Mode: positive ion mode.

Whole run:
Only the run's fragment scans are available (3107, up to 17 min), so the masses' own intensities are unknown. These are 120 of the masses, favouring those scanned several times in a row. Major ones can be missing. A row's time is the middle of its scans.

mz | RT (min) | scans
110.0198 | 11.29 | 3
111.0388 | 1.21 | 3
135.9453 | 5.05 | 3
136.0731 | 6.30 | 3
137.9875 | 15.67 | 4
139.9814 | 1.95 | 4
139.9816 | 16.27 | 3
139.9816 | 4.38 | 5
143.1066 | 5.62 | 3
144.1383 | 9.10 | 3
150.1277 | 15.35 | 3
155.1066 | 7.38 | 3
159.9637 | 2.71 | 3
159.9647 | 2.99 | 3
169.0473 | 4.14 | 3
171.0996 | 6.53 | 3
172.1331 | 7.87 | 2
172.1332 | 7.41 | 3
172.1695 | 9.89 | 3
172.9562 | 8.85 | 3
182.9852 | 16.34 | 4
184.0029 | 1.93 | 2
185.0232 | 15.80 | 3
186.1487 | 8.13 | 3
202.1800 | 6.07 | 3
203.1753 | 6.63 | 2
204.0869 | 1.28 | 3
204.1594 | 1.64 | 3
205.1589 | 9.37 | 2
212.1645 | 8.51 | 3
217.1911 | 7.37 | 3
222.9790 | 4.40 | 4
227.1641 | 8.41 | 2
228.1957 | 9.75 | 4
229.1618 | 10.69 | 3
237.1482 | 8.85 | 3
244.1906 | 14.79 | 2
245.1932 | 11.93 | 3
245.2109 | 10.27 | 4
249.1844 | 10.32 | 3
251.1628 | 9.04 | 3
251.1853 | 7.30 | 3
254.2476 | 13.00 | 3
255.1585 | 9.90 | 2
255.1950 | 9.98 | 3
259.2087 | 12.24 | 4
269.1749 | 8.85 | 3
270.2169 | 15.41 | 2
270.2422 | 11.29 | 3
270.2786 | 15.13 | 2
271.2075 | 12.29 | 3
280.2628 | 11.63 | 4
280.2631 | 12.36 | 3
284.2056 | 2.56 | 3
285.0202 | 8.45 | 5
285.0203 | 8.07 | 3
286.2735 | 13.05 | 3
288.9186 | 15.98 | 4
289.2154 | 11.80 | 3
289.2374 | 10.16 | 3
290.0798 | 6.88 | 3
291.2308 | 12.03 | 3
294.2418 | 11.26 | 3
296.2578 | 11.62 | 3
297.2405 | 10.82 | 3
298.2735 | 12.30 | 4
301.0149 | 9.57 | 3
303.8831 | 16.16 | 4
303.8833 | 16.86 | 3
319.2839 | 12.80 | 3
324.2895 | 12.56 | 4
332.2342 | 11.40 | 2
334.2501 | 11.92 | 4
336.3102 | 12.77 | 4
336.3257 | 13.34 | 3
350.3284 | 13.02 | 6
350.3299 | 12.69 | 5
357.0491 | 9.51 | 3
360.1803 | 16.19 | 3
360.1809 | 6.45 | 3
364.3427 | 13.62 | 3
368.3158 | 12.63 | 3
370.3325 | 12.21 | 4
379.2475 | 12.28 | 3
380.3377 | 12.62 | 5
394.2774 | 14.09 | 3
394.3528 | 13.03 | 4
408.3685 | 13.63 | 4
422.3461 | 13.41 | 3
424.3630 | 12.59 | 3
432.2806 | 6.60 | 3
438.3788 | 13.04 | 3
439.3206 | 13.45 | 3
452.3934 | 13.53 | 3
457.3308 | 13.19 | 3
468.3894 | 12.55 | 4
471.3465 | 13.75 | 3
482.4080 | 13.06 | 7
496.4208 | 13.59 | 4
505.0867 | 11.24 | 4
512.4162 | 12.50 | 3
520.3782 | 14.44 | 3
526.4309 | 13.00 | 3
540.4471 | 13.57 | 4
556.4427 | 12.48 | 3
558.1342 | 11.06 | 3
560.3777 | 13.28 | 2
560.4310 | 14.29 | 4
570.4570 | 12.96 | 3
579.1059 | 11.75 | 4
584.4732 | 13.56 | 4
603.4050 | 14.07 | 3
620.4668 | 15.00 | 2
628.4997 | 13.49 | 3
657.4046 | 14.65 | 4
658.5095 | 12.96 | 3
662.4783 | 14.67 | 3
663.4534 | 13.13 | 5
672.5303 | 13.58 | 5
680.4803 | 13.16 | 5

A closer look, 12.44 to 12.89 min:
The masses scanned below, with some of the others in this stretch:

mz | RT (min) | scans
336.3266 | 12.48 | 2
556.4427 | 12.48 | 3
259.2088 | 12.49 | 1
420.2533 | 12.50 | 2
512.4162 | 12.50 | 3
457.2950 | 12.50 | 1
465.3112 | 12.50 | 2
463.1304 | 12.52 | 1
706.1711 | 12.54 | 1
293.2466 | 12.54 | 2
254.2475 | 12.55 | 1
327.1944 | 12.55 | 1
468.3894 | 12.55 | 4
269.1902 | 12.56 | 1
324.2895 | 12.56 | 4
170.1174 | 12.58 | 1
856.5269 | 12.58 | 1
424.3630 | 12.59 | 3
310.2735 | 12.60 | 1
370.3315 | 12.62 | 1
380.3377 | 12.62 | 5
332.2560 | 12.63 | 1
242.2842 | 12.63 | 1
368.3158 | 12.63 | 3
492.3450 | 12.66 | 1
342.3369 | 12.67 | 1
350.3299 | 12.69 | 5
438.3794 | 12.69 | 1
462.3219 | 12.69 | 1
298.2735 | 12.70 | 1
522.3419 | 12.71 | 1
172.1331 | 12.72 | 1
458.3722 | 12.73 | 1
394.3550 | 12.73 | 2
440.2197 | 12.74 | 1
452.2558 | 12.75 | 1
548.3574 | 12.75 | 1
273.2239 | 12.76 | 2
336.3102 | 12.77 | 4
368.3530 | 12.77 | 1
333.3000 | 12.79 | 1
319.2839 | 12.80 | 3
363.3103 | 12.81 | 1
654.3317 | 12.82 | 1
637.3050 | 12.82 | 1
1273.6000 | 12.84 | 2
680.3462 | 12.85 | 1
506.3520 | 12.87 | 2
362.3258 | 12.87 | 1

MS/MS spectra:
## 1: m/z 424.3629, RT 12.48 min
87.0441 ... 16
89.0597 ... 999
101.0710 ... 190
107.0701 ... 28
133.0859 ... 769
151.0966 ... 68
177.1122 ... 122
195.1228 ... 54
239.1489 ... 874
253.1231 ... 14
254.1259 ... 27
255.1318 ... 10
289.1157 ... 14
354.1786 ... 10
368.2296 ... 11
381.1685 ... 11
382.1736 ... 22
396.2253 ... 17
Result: Likely Laureth-5, CCCCCCCCCCCCOCCOCCOCCOCCOCCO or a close isomer (C22H46O6, [M+NH4]+).
Structure candidates for C22H46O6 [M+NH4]+, most likely first: Laureth-5, CCCCCCCCCCCCOCCOCCOCCOCCOCCO 48%; CCCCCCCCCCC(C)OCCOCCOCCOCCOCCO 17%; CCCCCCCCCC(CC)OCCOCCOCCOCCOCCO 9%; CCCCCCCC(CCCC)OCCOCCOCCOCCOCCO 4%; not listed 22%
Assigned peaks: 239.1489: C10H23O6+ (loss of C12H27N); 195.1228: C8H19O5+; 151.0966: C6H15O4+

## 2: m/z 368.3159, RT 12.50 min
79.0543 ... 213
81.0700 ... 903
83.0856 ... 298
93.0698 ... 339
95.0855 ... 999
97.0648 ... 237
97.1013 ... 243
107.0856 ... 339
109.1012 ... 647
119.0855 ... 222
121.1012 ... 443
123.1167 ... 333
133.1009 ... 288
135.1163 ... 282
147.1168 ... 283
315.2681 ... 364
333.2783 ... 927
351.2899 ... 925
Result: Ion C22H42NO3+, likely [M+NH4]+ of C22H38O3; structure open.
Structure candidates for C22H38O3 [M+NH4]+, most likely first: 3,4-Dimethyl-5-pentyl-2-furanundecanoic acid, CCCCCc1oc(CCCCCCCCCCC(=O)O)c(C)c1C 11%; 11-(5-hexyl-4-methylfuran-2-yl)undecanoic acid, CCCCCCc1oc(CCCCCCCCCCC(=O)O)cc1C 3%; not listed 86%
Assigned peaks: 351.2899: C22H39O3+ (loss of NH3); 333.2783: C22H37O2+ (loss of H2O + NH3); 315.2681: C22H35O+ (loss of 2 H2O + NH3); 147.1168: C11H15+; 135.1163: C10H15+; 133.1009: C10H13+; 123.1167: C9H15+; 121.1012: C9H13+; 119.0855: C9H11+; 109.1012: C8H13+; 107.0856: C8H11+; 97.1013: C7H13+; 97.0648: C6H9O+; 95.0855: C7H11+; 93.0698: C7H9+; 83.0856: C6H11+; 81.0700: C6H9+; 79.0543: C6H7+

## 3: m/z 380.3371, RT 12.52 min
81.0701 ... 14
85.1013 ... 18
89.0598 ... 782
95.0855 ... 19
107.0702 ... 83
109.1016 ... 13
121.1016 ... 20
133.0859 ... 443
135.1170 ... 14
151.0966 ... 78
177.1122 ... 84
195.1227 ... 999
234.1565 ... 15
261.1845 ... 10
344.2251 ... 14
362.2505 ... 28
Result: Tentatively 3,6,9,12-Tetraoxatetracosan-1-ol, CCCCCCCCCCCCOCCOCCOCCOCCO or a related isomer (C20H42O5, [M+NH4]+). Class: Organooxygen compounds.
Assigned peaks: 195.1227: C8H19O5+ (loss of C12H27N); 151.0966: C6H15O4+; 107.0702: C4H11O3+

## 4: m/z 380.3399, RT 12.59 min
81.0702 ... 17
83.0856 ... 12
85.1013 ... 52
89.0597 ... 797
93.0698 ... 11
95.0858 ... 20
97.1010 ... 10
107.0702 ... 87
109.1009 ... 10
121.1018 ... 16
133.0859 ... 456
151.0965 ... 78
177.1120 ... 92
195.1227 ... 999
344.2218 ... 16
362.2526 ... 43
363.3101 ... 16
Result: By mass alone: 133.0859 C6H13O3+, 107.0702 C4H11O3+, 89.0597 C4H9O2+, 85.1013 C6H13+. Commonly read as 133.0859 (polyethylene glycol unit), 89.0597 (polyethylene glycol unit), though other structures fit.

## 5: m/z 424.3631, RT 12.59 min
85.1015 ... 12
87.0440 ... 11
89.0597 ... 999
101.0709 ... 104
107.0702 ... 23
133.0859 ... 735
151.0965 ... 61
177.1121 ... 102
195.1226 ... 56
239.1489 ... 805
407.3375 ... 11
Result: Likely Laureth-5, CCCCCCCCCCCCOCCOCCOCCOCCOCCO or a close isomer (C22H46O6, [M+NH4]+).
Structure candidates for C22H46O6 [M+NH4]+, most likely first: Laureth-5, CCCCCCCCCCCCOCCOCCOCCOCCOCCO 49%; CCCCCCCCCCC(C)OCCOCCOCCOCCOCCO 17%; CCCCCCCCCC(CC)OCCOCCOCCOCCOCCO 9%; CCCCCCCC(CCCC)OCCOCCOCCOCCOCCO 4%; not listed 21%
Assigned peaks: 239.1489: C10H23O6+ (loss of C12H27N); 195.1226: C8H19O5+; 151.0965: C6H15O4+

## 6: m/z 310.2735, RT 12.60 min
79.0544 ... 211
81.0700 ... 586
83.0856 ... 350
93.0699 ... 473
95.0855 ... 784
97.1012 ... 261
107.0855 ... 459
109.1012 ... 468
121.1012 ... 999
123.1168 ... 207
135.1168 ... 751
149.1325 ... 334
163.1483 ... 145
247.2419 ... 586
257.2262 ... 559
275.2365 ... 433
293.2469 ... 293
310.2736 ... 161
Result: Ion formula C19H36NO2+; adduct and structure open.
Assigned peaks: 310.2736: C19H36NO2+ precursor; 293.2469: C19H33O2+ (loss of NH3); 275.2365: C19H31O+ (loss of H2O + NH3); 257.2262: C19H29+ (loss of 2 H2O + NH3); 247.2419: C18H31+ (loss of CH5NO2); 163.1483: C12H19+ (loss of C7H17NO2); 149.1325: C11H17+ (loss of C8H19NO2); 135.1168: C10H15+ (loss of C9H21NO2); 123.1168: C9H15+ (loss of C10H21NO2); 121.1012: C9H13+ (loss of C10H23NO2); 109.1012: C8H13+; 107.0855: C8H11+; 97.1012: C7H13+; 95.0855: C7H11+; 93.0699: C7H9+; 83.0856: C6H11+; 81.0700: C6H9+; 79.0544: C6H7+

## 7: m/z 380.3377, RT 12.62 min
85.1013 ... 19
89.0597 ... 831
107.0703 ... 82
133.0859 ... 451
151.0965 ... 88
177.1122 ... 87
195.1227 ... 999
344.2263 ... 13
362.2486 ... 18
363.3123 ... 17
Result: Tentatively 3,6,9,12-Tetraoxatetracosan-1-ol, CCCCCCCCCCCCOCCOCCOCCOCCO or a related isomer (C20H42O5, [M+NH4]+).
Assigned peaks: 195.1227: C8H19O5+ (loss of C12H27N); 151.0965: C6H15O4+; 107.0703: C4H11O3+

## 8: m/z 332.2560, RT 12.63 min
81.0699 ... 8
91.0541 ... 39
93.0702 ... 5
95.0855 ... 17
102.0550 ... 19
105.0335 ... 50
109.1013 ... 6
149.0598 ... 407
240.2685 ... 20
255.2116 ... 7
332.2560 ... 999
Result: Ion formula C19H35NNaO2+; adduct and structure open. Another ion of the same compound would help confirm this.

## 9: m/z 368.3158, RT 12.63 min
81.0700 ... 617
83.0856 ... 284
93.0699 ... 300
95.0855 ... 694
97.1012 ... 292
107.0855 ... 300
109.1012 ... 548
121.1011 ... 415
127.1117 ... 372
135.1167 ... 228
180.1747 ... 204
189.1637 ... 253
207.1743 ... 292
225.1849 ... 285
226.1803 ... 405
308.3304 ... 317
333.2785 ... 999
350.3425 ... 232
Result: Ion C22H42NO3+, likely [M+H]+ of C22H41NO3; structure open.
Assigned peaks: 333.2785: C22H37O2+ (loss of H2O + NH3); 226.1803: C13H24NO2+ (loss of C9H18O); 225.1849: C14H25O2+ (loss of C8H17NO); 207.1743: C14H23O+ (loss of C8H19NO2); 189.1637: C14H21+; 180.1747: C12H22N+ (loss of C10H20O3); 135.1167: C10H15+; 127.1117: C8H15O+; 121.1011: C9H13+; 109.1012: C8H13+; 107.0855: C8H11+; 97.1012: C7H13+; 95.0855: C7H11+; 93.0699: C7H9+; 83.0856: C6H11+; 81.0700: C6H9+

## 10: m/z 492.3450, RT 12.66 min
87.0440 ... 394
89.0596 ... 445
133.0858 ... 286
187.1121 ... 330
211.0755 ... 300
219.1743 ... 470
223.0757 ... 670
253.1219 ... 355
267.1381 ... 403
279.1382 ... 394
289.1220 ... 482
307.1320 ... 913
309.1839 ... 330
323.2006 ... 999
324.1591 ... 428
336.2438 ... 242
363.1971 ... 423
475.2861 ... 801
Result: By mass alone: 89.0596 C4H9O2+, 87.0440 C4H7O2+. Commonly read as 89.0596 (polyethylene glycol unit), though other structures fit.

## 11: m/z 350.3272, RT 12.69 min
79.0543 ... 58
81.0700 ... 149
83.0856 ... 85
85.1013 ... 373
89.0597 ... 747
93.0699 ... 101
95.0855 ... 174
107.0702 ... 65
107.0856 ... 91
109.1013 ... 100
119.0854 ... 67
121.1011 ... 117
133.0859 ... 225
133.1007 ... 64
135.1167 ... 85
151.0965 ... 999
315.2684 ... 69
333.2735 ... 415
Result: Tentatively 2-[2-(2-tridecoxyethoxy)ethoxy]ethanol, CCCCCCCCCCCCCOCCOCCOCCO or a related isomer (C19H40O4, [M+NH4]+).
Assigned peaks: 151.0965: C6H15O4+ (loss of C13H29N); 135.1167: C10H15+; 133.1007: C10H13+; 121.1011: C9H13+; 119.0854: C9H11+; 109.1013: C8H13+; 107.0856: C8H11+; 107.0702: C4H11O3+; 95.0855: C7H11+; 93.0699: C7H9+; 85.1013: C6H13+; 83.0856: C6H11+; 81.0700: C6H9+; 79.0543: C6H7+

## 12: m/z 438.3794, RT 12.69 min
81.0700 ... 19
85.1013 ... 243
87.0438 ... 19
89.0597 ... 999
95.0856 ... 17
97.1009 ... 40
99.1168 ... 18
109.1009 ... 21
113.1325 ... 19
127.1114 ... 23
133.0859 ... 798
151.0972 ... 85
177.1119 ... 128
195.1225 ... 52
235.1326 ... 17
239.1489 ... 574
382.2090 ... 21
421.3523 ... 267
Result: Ion C23H52NO6+, likely [M+NH4]+ of C23H48O6; structure open. Class: Organooxygen compounds.
Assigned peaks: 421.3523: C23H49O6+ (loss of NH3); 239.1489: C10H23O6+ (loss of C13H29N); 195.1225: C8H19O5+; 151.0972: C6H15O4+; 97.1009: C7H13+; 85.1013: C6H13+

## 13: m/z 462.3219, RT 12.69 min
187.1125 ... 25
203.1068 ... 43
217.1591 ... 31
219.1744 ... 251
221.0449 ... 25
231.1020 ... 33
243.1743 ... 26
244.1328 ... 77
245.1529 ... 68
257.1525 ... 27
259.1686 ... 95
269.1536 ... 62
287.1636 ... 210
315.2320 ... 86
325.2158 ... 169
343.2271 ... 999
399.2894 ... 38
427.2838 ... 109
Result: Ion C27H44NO5+, likely [M+NH4]+ of C27H40O5; structure open.
Assigned peaks: 427.2838: C27H39O4+ (loss of H2O + NH3); 343.2271: C22H31O3+ (loss of C5H13NO2); 315.2320: C21H31O2+ (loss of C6H13NO3); 287.1636: C18H23O3+ (loss of C9H21NO2); 259.1686: C17H23O2+; 245.1529: C16H21O2+; 244.1328: C15H18NO2+; 219.1744: C15H23O+; 203.1068: C13H15O2+

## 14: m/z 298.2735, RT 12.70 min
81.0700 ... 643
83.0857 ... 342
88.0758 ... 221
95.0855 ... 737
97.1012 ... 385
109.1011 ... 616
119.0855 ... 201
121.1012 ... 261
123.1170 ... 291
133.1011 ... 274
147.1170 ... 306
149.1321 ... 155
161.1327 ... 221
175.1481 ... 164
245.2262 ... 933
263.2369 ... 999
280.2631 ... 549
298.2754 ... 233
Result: Ion formula C18H36NO2+; adduct and structure open. Class: Fatty Acyls.
Assigned peaks: 298.2754: C18H36NO2+ precursor; 280.2631: C18H34NO+ (loss of H2O); 263.2369: C18H31O+ (loss of H2O + NH3); 245.2262: C18H29+ (loss of 2 H2O + NH3); 161.1327: C12H17+; 149.1321: C11H17+; 147.1170: C11H15+; 133.1011: C10H13+; 123.1170: C9H15+ (loss of C9H21NO2); 121.1012: C9H13+; 119.0855: C9H11+; 109.1011: C8H13+ (loss of C10H23NO2); 97.1012: C7H13+; 95.0855: C7H11+; 88.0758: C4H10NO+; 83.0857: C6H11+; 81.0700: C6H9+

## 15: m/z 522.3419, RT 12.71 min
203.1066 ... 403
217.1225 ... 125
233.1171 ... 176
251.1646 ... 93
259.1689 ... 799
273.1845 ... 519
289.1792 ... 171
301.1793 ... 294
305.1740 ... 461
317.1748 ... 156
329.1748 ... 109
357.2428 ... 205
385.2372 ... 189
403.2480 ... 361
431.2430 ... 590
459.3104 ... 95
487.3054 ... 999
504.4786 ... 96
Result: Ion C29H48NO7+, likely [M+NH4]+ of C29H44O7; structure open.
Assigned peaks: 487.3054: C29H43O6+ (loss of H2O + NH3); 459.3104: C28H43O5+ (loss of CH5NO2); 403.2480: C24H35O5+ (loss of C5H13NO2); 357.2428: C23H33O3+ (loss of C6H15NO4); 317.1748: C19H25O4+; 305.1740: C18H25O4+; 301.1793: C19H25O3+; 289.1792: C18H25O3+; 273.1845: C18H25O2+; 259.1689: C17H23O2+; 251.1646: C15H23O3+; 233.1171: C14H17O3+; 217.1225: C14H17O2+; 203.1066: C13H15O2+

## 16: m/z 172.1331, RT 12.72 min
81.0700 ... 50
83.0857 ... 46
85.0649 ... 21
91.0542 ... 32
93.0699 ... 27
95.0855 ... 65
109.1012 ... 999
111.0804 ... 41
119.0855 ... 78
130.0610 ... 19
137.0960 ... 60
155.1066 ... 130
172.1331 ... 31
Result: Ion C9H18NO2+, likely [M+NH4]+ of C9H14O2; structure open.
Assigned peaks: 172.1331: C9H18NO2+ precursor; 155.1066: C9H15O2+ (loss of NH3); 137.0960: C9H13O+ (loss of H2O + NH3); 119.0855: C9H11+ (loss of 2 H2O + NH3); 111.0804: C7H11O+ (loss of C2H7NO); 109.1012: C8H13+ (loss of CH5NO2); 95.0855: C7H11+ (loss of C2H7NO2); 83.0857: C6H11+ (loss of C3H7NO2); 81.0700: C6H9+ (loss of C3H9NO2)

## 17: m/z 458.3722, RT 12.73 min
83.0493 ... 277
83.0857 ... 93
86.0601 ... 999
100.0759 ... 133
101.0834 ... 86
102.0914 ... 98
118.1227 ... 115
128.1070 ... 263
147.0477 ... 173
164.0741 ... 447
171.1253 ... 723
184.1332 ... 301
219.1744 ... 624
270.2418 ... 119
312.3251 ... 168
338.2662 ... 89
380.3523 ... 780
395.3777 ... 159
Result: By mass alone: 128.1070 C7H14NO+, 118.1227 C6H16NO+, 102.0914 C5H12NO+, 100.0759 C5H10NO+, 86.0601 C4H8NO+, 83.0857 C6H11+, 83.0493 C5H7O+.

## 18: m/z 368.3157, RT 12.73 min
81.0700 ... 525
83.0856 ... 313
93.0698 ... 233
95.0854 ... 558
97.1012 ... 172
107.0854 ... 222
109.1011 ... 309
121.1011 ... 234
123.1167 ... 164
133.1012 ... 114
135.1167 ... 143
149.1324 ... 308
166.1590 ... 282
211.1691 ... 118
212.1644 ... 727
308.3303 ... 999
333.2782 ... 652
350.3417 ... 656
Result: Ion C22H42NO3+, likely [M+H]+ of C22H41NO3; structure open.
Assigned peaks: 333.2782: C22H37O2+ (loss of H2O + NH3); 212.1644: C12H22NO2+ (loss of C10H20O); 211.1691: C13H23O2+ (loss of C9H19NO); 166.1590: C11H20N+; 149.1324: C11H17+; 135.1167: C10H15+; 133.1012: C10H13+; 123.1167: C9H15+; 121.1011: C9H13+; 109.1011: C8H13+; 107.0854: C8H11+; 97.1012: C7H13+; 95.0854: C7H11+; 93.0698: C7H9+; 83.0856: C6H11+; 81.0700: C6H9+

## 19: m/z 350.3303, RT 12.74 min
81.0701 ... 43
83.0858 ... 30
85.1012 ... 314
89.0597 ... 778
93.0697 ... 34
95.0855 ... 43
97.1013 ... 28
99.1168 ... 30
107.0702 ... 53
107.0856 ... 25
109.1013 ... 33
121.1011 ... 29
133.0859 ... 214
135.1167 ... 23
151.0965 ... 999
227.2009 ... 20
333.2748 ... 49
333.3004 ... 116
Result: By mass alone: 133.0859 C6H13O3+, 107.0702 C4H11O3+, 89.0597 C4H9O2+, 85.1012 C6H13+. Commonly read as 133.0859 (polyethylene glycol unit), 89.0597 (polyethylene glycol unit), though other structures fit.

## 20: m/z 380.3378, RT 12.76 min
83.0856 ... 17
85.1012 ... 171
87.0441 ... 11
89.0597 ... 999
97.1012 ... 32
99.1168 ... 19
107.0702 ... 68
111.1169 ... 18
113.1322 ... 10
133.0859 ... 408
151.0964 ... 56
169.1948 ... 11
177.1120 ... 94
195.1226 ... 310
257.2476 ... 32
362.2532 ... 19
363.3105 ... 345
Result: Likely 3,6,9,12-Tetraoxatetracosan-1-ol, CCCCCCCCCCCCOCCOCCOCCOCCO or a close isomer (C20H42O5, [M+NH4]+).
Assigned peaks: 363.3105: C20H43O5+ (loss of NH3); 195.1226: C8H19O5+ (loss of C12H27N); 151.0964: C6H15O4+; 107.0702: C4H11O3+; 85.1012: C6H13+

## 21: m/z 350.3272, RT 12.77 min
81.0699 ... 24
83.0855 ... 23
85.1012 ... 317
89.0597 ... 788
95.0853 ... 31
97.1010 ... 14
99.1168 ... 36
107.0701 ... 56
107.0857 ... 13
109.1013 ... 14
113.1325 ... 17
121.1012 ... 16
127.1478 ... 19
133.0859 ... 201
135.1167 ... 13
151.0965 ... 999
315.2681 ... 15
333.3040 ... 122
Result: Ion C19H44NO4+, likely [M+NH4]+ of C19H40O4; structure open. Class: Organooxygen compounds.
Structure candidates for C19H40O4 [M+NH4]+, most likely first: 2-[2-(2-tridecoxyethoxy)ethoxy]ethanol, CCCCCCCCCCCCCOCCOCCOCCO 50%; 2-[2-(2-tridecan-2-yloxyethoxy)ethoxy]ethanol, CCCCCCCCCCCC(C)OCCOCCOCCO 9%; not listed 41%
Assigned peaks: 151.0965: C6H15O4+ (loss of C13H29N); 107.0701: C4H11O3+; 85.1012: C6H13+

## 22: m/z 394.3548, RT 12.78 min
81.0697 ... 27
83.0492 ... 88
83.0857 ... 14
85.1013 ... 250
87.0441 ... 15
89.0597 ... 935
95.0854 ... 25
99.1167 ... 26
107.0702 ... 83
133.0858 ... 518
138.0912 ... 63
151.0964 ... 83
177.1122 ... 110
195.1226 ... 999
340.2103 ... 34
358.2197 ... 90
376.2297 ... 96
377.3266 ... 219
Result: Ion C21H48NO5+, likely [M+NH4]+ of C21H44O5; structure open.
Structure candidates for C21H44O5 [M+NH4]+, most likely first: 2-[2-[2-(2-tridecoxyethoxy)ethoxy]ethoxy]ethanol, CCCCCCCCCCCCCOCCOCCOCCOCCO 13%; 2-[2-[2-(2-tridecan-7-yloxyethoxy)ethoxy]ethoxy]ethanol, CCCCCCC(CCCCCC)OCCOCCOCCOCCO 6%; CCCCCCCCCCCC(C)OCCOCCOCCOCCO (in silico) 4%; not listed 77%
Assigned peaks: 377.3266: C21H45O5+ (loss of NH3); 195.1226: C8H19O5+ (loss of C13H29N); 151.0964: C6H15O4+; 107.0702: C4H11O3+; 85.1013: C6H13+; 83.0492: C5H7O+

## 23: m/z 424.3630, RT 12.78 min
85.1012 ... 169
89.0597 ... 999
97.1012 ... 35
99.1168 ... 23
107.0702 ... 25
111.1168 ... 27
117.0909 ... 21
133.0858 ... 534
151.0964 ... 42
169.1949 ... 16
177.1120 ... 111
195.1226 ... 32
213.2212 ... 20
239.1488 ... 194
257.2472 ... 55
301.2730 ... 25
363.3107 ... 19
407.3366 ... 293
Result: Likely Laureth-5, CCCCCCCCCCCCOCCOCCOCCOCCOCCO or a close isomer (C22H46O6, [M+NH4]+).
Assigned peaks: 407.3366: C22H47O6+ (loss of NH3); 239.1488: C10H23O6+ (loss of C12H27N); 151.0964: C6H15O4+; 85.1012: C6H13+

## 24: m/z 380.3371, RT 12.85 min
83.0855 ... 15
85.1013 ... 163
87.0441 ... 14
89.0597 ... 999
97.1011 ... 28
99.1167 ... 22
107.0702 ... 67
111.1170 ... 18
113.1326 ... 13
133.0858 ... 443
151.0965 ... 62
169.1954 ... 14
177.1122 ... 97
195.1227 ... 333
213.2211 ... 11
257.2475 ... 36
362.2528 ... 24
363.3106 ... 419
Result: Likely 3,6,9,12-Tetraoxatetracosan-1-ol, CCCCCCCCCCCCOCCOCCOCCOCCO or a close isomer (C20H42O5, [M+NH4]+).
Assigned peaks: 363.3106: C20H43O5+ (loss of NH3); 195.1227: C8H19O5+ (loss of C12H27N); 151.0965: C6H15O4+; 107.0702: C4H11O3+; 85.1013: C6H13+

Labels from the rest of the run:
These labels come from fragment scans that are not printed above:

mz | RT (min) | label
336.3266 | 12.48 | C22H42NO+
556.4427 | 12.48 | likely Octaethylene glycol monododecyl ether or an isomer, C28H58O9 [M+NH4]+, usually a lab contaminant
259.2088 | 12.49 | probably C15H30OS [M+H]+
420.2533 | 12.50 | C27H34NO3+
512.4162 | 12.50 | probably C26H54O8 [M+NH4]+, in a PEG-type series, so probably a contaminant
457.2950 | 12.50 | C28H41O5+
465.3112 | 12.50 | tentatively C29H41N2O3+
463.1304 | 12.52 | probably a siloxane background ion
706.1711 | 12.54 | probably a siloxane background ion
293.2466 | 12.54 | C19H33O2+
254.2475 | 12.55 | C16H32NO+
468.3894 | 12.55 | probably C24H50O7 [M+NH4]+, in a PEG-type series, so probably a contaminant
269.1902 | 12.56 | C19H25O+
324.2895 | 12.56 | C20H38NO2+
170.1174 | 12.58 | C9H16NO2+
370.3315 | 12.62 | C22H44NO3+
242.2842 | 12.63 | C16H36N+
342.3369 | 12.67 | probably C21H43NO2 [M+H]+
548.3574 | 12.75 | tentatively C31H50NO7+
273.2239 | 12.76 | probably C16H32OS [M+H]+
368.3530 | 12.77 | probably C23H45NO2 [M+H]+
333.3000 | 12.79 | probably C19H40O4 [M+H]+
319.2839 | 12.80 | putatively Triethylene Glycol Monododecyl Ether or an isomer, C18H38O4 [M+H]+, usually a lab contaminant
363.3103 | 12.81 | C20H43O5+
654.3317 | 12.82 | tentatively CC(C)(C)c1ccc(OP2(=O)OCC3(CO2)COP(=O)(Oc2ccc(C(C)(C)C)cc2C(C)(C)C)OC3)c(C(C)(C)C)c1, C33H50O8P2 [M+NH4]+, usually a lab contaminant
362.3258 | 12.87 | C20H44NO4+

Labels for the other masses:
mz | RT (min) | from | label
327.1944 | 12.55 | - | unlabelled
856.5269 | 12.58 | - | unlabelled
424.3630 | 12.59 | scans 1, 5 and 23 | likely Laureth-5 or an isomer, C22H46O6 [M+NH4]+, usually a lab contaminant
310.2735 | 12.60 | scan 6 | C19H36NO2+
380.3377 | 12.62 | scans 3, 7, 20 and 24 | likely 3,6,9,12-Tetraoxatetracosan-1-ol or an isomer, C20H42O5 [M+NH4]+, usually a lab contaminant
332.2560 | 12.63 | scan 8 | probably C19H35NNaO2+
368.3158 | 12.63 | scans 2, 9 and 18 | probably C22H38O3 [M+NH4]+
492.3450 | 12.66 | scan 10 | unlabelled
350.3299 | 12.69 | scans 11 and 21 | tentatively 2-[2-(2-tridecoxyethoxy)ethoxy]ethanol or an isomer, C19H40O4 [M+NH4]+, usually a lab contaminant
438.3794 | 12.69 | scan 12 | probably C23H48O6 [M+NH4]+
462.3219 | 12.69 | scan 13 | probably C27H40O5 [M+NH4]+
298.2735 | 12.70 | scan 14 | C18H36NO2+
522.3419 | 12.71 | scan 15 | probably C29H44O7 [M+NH4]+
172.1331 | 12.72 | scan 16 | probably C9H14O2 [M+NH4]+
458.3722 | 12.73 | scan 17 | unlabelled
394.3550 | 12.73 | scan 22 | probably C21H44O5 [M+NH4]+
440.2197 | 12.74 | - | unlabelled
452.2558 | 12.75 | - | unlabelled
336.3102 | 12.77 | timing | probably [M+NH4]+ of the molecule that gives 319.2839 (putatively Triethylene Glycol Monododecyl Ether or an isomer), usually a lab contaminant
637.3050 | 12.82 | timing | probably [M+H]+ of the molecule that gives 654.3317 (C33H50O8P2), usually a lab contaminant
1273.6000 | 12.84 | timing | probably [2M+H]+ of the molecule that gives 654.3317 (C33H50O8P2), usually a lab contaminant
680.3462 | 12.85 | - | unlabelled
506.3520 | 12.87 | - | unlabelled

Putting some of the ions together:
- At 12.80 min, 2 masses probably come from one molecule, putatively Triethylene Glycol Monododecyl Ether or an isomer (C18H38O4), usually a lab contaminant: 319.2839 [M+H]+ and 336.3102 [M+NH4]+.
- At 12.82 min, 3 masses probably come from one molecule, tentatively CC(C)(C)c1ccc(OP2(=O)OCC3(CO2)COP(=O)(Oc2ccc(C(C)(C)C)cc2C(C)(C)C)OC3)c(C(C)(C)C)c1 (C33H50O8P2), usually a lab contaminant: 654.3317 [M+NH4]+, 637.3050 [M+H]+ and 1273.6000 [2M+H]+.